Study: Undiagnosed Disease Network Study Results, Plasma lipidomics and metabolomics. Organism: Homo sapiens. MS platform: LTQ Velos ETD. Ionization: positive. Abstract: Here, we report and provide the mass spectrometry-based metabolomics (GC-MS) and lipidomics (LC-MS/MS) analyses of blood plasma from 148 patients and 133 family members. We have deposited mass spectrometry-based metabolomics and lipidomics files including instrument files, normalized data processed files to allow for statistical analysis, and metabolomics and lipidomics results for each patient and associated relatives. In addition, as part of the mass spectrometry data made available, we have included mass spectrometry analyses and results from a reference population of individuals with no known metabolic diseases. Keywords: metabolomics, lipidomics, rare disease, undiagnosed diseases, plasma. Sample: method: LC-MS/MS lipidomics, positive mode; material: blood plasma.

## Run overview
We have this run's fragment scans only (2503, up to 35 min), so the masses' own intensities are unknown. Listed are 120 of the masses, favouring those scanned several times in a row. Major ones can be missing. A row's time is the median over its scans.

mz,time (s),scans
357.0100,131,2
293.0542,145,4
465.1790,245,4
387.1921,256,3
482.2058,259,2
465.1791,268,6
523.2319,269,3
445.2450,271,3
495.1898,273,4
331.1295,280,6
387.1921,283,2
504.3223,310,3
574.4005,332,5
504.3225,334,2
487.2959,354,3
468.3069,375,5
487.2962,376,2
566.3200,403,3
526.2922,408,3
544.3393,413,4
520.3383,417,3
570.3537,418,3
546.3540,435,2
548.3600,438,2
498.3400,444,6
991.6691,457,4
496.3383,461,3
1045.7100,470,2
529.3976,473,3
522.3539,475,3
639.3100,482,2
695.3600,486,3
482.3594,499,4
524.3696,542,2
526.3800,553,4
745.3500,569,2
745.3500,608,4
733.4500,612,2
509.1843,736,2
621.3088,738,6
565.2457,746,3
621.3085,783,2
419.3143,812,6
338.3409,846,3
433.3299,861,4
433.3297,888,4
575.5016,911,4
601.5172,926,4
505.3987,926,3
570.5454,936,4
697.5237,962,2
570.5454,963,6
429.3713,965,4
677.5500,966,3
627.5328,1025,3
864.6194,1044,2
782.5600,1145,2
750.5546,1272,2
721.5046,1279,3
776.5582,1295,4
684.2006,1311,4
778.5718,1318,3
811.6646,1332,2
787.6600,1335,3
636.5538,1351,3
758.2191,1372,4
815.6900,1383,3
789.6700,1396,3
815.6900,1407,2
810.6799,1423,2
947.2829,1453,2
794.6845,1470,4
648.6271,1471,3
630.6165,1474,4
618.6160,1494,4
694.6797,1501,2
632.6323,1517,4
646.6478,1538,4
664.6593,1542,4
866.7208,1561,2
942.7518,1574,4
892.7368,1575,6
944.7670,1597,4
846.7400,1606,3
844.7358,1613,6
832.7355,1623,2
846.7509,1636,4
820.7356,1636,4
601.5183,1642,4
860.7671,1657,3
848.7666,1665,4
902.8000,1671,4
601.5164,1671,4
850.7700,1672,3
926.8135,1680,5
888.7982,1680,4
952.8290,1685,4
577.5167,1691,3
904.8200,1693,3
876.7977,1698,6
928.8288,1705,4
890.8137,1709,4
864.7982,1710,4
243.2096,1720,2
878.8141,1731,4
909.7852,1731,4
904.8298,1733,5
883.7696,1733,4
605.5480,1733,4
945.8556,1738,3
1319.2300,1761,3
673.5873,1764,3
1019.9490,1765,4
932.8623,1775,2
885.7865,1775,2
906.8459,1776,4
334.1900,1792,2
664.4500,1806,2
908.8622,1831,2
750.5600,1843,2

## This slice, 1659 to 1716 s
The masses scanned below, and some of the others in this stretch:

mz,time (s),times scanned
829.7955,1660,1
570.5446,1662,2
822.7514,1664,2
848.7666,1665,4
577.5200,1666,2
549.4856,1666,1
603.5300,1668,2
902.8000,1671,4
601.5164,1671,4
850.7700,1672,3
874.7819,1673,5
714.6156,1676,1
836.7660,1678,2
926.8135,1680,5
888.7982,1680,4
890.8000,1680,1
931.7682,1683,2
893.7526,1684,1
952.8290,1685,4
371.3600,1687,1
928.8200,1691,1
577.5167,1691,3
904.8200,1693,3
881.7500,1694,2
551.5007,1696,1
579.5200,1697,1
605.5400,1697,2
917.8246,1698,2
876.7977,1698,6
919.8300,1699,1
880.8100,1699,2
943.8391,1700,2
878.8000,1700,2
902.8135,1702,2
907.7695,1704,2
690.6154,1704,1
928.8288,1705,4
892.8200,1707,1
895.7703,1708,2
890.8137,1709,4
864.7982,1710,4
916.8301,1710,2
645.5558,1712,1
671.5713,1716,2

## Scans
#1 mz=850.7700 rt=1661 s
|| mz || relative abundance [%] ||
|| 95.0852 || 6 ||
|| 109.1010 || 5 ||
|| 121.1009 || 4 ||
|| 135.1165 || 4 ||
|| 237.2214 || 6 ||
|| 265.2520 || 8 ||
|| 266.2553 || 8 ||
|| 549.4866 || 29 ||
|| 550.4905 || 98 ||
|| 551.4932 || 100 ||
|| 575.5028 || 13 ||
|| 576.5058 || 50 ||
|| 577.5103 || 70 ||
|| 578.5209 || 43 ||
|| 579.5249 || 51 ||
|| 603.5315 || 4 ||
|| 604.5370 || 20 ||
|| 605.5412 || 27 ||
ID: Tentative composition C53H102NO6+. The selected precursor is its M+2 isotope peak.

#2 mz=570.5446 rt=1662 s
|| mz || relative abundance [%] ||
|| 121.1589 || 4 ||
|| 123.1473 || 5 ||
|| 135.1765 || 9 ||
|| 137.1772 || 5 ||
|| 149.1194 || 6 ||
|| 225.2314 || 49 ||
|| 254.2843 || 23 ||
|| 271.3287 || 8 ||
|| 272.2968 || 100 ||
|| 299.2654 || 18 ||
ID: Tentative composition C35H72NO4+. This scan alone may not settle the call.

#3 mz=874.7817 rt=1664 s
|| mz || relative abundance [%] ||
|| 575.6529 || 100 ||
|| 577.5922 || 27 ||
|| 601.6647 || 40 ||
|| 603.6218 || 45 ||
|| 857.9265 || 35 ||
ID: Tentative composition C55H104NO6+. This scan alone may not settle the call.

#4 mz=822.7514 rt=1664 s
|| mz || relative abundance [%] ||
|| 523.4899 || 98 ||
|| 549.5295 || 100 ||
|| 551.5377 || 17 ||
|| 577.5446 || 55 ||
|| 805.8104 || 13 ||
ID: Composition C51H100NO6+; not identified further. This scan alone may not settle the call.

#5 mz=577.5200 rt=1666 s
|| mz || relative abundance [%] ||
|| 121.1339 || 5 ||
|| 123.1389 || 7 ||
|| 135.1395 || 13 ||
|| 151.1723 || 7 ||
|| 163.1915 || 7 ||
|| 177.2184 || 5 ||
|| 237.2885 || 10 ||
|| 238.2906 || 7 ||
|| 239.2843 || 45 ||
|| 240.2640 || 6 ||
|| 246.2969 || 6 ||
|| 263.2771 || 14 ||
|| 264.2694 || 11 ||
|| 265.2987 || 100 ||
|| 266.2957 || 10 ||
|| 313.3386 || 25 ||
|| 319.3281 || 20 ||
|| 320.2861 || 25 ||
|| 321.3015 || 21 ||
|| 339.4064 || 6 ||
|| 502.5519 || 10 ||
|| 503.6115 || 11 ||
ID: Composition C37H69O4+; not identified further. This scan alone may not settle the call.

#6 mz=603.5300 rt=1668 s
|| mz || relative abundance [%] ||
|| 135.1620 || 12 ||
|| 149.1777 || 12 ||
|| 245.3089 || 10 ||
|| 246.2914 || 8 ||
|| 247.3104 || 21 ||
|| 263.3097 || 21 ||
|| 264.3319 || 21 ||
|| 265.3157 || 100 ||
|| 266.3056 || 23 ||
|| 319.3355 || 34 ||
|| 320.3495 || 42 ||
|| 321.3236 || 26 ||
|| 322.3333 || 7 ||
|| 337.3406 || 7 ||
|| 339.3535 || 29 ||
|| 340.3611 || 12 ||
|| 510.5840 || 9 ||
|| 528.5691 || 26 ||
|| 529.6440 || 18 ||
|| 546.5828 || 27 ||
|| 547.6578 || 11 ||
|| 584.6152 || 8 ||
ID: Composition C39H71O4+; not identified further. This scan alone may not settle the call.

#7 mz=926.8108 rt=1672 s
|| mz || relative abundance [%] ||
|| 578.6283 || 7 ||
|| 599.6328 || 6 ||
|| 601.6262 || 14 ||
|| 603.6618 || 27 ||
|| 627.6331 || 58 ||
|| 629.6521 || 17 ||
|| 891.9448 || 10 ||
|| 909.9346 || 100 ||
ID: Composition C59H108NO6+; not identified further. This scan alone may not settle the call.

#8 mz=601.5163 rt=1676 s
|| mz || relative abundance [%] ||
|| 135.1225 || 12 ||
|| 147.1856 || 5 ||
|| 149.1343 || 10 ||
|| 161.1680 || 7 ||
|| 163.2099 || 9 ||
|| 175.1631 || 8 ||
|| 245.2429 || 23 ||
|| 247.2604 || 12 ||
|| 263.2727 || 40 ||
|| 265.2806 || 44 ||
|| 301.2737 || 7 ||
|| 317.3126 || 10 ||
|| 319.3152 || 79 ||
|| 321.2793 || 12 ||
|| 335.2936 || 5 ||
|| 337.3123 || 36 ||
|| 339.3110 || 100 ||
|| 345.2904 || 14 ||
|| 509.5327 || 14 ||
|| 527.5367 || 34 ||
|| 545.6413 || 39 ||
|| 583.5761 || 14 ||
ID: Tentative composition C39H69O4+. This scan alone may not settle the call.

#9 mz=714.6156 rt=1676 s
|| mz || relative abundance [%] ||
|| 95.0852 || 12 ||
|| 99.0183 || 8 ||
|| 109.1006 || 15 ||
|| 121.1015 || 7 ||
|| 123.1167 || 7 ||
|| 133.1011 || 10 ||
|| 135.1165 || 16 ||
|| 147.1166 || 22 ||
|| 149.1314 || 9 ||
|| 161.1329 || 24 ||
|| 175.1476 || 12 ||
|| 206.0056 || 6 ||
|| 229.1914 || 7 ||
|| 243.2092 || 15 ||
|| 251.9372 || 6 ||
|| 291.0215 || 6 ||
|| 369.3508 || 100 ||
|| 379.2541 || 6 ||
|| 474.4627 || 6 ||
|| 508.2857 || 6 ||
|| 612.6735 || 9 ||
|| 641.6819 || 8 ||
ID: cholesteryl ester; CE 22:6; C49H76O2; [M+NH4]+.
Assigned peaks:
  369.3508 C27H45+
  243.2092 C18H27+
  175.1476 C13H19+
  161.1329 C12H17+
  149.1314 C11H17+
  147.1166 C11H15+
  135.1165 C10H15+
  133.1011 C10H13+
  123.1167 C9H15+
  121.1015 C9H13+
  109.1006 C8H13+
  95.0852 C7H11+

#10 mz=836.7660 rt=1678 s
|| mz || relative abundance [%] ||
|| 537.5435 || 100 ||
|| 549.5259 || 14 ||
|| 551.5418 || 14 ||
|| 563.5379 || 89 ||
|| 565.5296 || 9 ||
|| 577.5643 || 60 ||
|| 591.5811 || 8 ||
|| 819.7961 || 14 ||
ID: Tentative composition C52H102NO6+. This scan alone may not settle the call.

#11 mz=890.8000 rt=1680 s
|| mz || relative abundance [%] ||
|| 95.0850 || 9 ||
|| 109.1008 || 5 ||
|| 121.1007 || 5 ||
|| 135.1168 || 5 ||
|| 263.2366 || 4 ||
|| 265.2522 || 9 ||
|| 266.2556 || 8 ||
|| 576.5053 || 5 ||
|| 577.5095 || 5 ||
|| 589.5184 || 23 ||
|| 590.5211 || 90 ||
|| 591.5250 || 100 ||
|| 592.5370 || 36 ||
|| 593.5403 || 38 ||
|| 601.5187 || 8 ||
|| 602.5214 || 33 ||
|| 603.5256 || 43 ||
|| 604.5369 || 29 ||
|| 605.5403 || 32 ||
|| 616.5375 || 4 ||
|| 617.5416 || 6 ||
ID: Tentative composition C56H106NO6+. The selected precursor is its M+2 isotope peak.

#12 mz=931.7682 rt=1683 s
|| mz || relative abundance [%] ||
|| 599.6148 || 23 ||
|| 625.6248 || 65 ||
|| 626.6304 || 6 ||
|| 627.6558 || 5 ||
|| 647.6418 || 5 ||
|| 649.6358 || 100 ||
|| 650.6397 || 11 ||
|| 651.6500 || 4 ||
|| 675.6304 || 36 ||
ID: Composition C59H104NaO6+; not identified further. This scan alone may not settle the call.

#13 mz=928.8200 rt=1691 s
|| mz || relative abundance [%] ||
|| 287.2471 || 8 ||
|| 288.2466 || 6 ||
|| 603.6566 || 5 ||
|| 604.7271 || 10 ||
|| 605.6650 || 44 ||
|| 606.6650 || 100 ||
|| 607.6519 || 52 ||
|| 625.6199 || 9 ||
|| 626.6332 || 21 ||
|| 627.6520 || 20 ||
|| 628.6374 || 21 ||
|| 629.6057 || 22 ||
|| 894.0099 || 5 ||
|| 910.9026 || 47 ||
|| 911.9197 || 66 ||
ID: Tentative composition C59H108NO6+. The selected precursor is its M+2 isotope peak.

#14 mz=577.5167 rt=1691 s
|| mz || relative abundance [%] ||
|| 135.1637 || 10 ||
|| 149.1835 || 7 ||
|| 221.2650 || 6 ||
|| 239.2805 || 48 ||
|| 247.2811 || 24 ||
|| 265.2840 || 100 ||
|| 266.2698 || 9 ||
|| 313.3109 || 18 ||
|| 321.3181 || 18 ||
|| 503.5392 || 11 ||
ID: Composition C37H69O4+; not identified further. This scan alone may not settle the call.

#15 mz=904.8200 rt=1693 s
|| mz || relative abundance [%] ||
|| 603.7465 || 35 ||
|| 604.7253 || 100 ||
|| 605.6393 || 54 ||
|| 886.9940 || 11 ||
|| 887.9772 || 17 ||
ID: Tentative composition C57H108NO6+. The selected precursor is its M+2 isotope peak.

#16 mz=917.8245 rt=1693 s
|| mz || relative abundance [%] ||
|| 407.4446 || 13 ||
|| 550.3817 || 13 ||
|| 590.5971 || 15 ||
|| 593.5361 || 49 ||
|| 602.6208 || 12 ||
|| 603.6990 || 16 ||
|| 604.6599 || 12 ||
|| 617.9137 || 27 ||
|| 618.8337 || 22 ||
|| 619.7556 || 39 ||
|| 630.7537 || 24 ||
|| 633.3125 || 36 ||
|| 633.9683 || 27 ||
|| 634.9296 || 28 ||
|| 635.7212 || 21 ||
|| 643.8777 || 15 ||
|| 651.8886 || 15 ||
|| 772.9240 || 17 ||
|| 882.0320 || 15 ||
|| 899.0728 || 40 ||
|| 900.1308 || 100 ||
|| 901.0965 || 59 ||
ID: Tentative composition C57H109N2O6+. This scan alone may not settle the call. Some main peaks are unassigned, so the spectrum may be mixed.

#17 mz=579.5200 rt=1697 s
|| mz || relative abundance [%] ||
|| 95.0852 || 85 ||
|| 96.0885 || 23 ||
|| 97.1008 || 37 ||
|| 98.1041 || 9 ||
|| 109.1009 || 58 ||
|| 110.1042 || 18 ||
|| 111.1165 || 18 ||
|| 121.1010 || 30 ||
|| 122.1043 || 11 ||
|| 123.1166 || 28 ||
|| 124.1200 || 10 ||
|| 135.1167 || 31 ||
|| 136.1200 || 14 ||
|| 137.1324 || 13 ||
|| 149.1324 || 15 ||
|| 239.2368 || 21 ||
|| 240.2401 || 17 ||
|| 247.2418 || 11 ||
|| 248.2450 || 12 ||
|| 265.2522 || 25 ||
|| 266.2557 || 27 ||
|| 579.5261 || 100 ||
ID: Small ions: 149.1324 C11H17+, 137.1324 C10H17+, 135.1167 C10H15+, 123.1166 C9H15+, 121.1010 C9H13+, 111.1165 C8H15+, 109.1009 C8H13+, 97.1008 C7H13+, 95.0852 C7H11+. Formula: undetermined. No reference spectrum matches.

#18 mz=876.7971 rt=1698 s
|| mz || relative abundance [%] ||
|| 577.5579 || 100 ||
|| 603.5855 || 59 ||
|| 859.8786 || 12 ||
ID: Composition C55H106NO6+; not identified further. This scan alone may not settle the call.

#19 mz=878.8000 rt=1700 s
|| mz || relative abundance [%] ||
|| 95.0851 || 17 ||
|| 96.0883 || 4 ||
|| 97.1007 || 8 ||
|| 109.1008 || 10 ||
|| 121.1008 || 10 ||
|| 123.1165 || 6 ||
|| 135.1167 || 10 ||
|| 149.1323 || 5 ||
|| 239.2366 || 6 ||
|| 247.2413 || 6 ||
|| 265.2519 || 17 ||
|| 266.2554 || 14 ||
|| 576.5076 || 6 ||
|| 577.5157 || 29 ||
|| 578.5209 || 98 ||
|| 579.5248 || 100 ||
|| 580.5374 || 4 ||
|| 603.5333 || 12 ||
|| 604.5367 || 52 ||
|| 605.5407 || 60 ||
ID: Small ions: 135.1167 C10H15+, 123.1165 C9H15+, 121.1008 C9H13+, 109.1008 C8H13+, 97.1007 C7H13+, 95.0851 C7H11+. Formula: undetermined. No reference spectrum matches.

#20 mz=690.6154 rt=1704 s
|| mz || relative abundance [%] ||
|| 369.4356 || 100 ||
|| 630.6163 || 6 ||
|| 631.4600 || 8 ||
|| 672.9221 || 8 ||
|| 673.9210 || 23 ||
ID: Tentative composition C47H80NO2+. This scan alone may not settle the call. Some main peaks are unassigned, so the spectrum may be mixed.

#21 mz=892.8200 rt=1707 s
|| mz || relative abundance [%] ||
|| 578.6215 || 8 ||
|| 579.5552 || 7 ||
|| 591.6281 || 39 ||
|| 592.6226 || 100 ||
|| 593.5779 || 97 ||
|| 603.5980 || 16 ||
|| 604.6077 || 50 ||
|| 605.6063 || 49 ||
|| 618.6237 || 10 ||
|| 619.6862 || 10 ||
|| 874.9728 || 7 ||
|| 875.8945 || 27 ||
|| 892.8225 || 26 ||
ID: Tentative composition C56H108NO6+. The selected precursor is its M+2 isotope peak.

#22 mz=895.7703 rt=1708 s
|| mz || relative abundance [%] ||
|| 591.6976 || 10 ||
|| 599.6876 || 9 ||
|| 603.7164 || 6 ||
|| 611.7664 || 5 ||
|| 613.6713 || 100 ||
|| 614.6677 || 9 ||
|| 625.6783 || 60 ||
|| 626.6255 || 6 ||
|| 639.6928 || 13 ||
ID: Composition C56H104NaO6+; not identified further. This scan alone may not settle the call.

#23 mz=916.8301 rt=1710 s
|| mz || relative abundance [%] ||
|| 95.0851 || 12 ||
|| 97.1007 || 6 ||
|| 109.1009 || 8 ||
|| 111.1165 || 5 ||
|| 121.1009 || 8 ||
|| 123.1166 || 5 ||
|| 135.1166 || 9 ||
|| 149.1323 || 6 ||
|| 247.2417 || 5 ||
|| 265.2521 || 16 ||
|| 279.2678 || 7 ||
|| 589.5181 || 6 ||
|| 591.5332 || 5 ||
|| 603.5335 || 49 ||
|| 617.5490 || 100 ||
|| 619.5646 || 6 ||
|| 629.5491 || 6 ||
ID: Lipid: TG 55:3 (C58H106O6, [M+NH4]+). Sum composition; the individual chains are not resolved.
Assigned peaks:
  629.5491 C41H73O4+
  619.5646 C40H75O4+
  617.5490 C40H73O4+
  603.5335 C39H71O4+
  591.5332 C38H71O4+
  589.5181 C38H69O4+
  279.2678 C19H35O+
  265.2521 C18H33O+
  247.2417 C18H31+
  149.1323 C11H17+
  135.1166 C10H15+
  123.1166 C9H15+
  121.1009 C9H13+
  111.1165 C8H15+
  109.1009 C8H13+
  97.1007 C7H13+
  95.0851 C7H11+

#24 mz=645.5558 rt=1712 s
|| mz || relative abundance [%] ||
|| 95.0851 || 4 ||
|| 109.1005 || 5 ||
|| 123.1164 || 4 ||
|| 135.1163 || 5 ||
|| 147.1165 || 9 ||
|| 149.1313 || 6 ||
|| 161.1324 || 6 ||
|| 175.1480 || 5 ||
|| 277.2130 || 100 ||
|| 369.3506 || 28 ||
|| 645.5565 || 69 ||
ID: A weak lead: CE 16:1, C43H74O2, [M+Na]+.
Assigned peaks:
  645.5565 C43H74NaO2+ precursor
  369.3506 C27H45+
  277.2130 C16H30NaO2+
  175.1480 C13H19+
  161.1324 C12H17+
  149.1313 C11H17+
  147.1165 C11H15+
  135.1163 C10H15+
  123.1164 C9H15+
  109.1005 C8H13+
  95.0851 C7H11+

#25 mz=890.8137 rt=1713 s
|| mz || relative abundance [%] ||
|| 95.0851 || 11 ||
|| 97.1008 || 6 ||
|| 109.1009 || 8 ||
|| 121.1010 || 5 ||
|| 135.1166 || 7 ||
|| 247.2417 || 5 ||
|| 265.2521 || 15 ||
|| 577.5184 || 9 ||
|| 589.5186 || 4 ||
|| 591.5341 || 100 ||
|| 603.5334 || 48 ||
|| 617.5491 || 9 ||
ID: triacylglycerol; TG 53:2; C56H104O6; [M+NH4]+.
Assigned peaks:
  617.5491 C40H73O4+
  603.5334 C39H71O4+
  591.5341 C38H71O4+
  589.5186 C38H69O4+
  577.5184 C37H69O4+
  265.2521 C18H33O+
  247.2417 C18H31+
  135.1166 C10H15+
  121.1010 C9H13+
  109.1009 C8H13+
  97.1008 C7H13+
  95.0851 C7H11+

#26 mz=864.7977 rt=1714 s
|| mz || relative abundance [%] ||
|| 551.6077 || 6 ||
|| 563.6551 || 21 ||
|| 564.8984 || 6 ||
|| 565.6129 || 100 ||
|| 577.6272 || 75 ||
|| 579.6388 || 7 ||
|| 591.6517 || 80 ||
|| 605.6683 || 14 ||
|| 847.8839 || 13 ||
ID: Composition C54H106NO6+; not identified further. This scan alone may not settle the call.
Assigned peaks:
  577.6272 C40H81O+

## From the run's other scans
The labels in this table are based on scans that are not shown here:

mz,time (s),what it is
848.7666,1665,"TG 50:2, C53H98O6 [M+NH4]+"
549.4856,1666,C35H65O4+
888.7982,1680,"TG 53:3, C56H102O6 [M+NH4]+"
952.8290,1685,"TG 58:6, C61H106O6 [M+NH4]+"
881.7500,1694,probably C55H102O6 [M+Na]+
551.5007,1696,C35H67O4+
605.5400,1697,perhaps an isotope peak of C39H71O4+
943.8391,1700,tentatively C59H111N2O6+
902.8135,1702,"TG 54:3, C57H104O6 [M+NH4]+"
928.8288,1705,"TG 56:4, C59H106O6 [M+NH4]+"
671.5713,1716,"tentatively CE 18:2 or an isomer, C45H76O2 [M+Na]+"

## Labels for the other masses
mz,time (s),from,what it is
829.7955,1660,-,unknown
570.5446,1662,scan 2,tentatively C35H72NO4+
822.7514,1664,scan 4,probably C51H100NO6+
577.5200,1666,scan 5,probably C37H69O4+
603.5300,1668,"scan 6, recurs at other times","probably C39H71O4+ (perhaps background, or a peak's tail)"
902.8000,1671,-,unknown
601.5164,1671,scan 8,tentatively C39H69O4+
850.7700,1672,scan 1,perhaps an isotope peak of C53H102NO6+
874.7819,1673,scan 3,tentatively C55H104NO6+
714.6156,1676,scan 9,"CE 22:6, C49H76O2 [M+NH4]+"
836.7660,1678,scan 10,tentatively C52H102NO6+
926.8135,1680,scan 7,probably C59H108NO6+
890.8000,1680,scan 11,perhaps an isotope peak of C56H106NO6+
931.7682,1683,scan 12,probably C59H104NaO6+
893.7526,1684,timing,probably [M+Na]+ of the molecule that gives 888.7982 (TG 53:3)
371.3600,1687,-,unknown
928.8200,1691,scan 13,perhaps an isotope peak of C59H108NO6+
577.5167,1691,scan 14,probably C37H69O4+
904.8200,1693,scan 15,perhaps an isotope peak of C57H108NO6+
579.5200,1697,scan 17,unknown
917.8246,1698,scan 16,tentatively C57H109N2O6+ (the spectrum may be mixed)
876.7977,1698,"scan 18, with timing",probably [M+NH4]+ of the molecule that gives 881.7500 (C55H102O6)
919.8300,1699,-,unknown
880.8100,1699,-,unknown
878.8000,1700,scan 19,unknown
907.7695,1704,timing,probably [M+Na]+ of the molecule that gives 902.8135 (TG 54:3)
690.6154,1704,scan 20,tentatively C47H80NO2+ (the spectrum may be mixed)
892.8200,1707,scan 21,perhaps an isotope peak of C56H108NO6+
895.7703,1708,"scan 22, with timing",probably [M+Na]+ of the molecule that gives 890.8137 (TG 53:2)
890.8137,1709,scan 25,"TG 53:2, C56H104O6 [M+NH4]+"
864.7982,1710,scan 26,probably C54H106NO6+
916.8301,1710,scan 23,"TG 55:3, C58H106O6 [M+NH4]+"
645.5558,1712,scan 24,"tentatively CE 16:1, C43H74O2 [M+Na]+"

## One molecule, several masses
- At 1680 s, 2 masses probably come from one molecule, TG 53:3 (C56H102O6): 888.7982 [M+NH4]+ and 893.7526 [M+Na]+.
- At 1694 s, 2 masses probably come from one molecule, C55H102O6: 881.7500 [M+Na]+ and 876.7977 [M+NH4]+.
- At 1702 s, 2 masses probably come from one molecule, TG 54:3 (C57H104O6): 902.8135 [M+NH4]+ and 907.7695 [M+Na]+.
- At 1709 s, 2 masses probably come from one molecule, TG 53:2 (C56H104O6): 890.8137 [M+NH4]+ and 895.7703 [M+Na]+.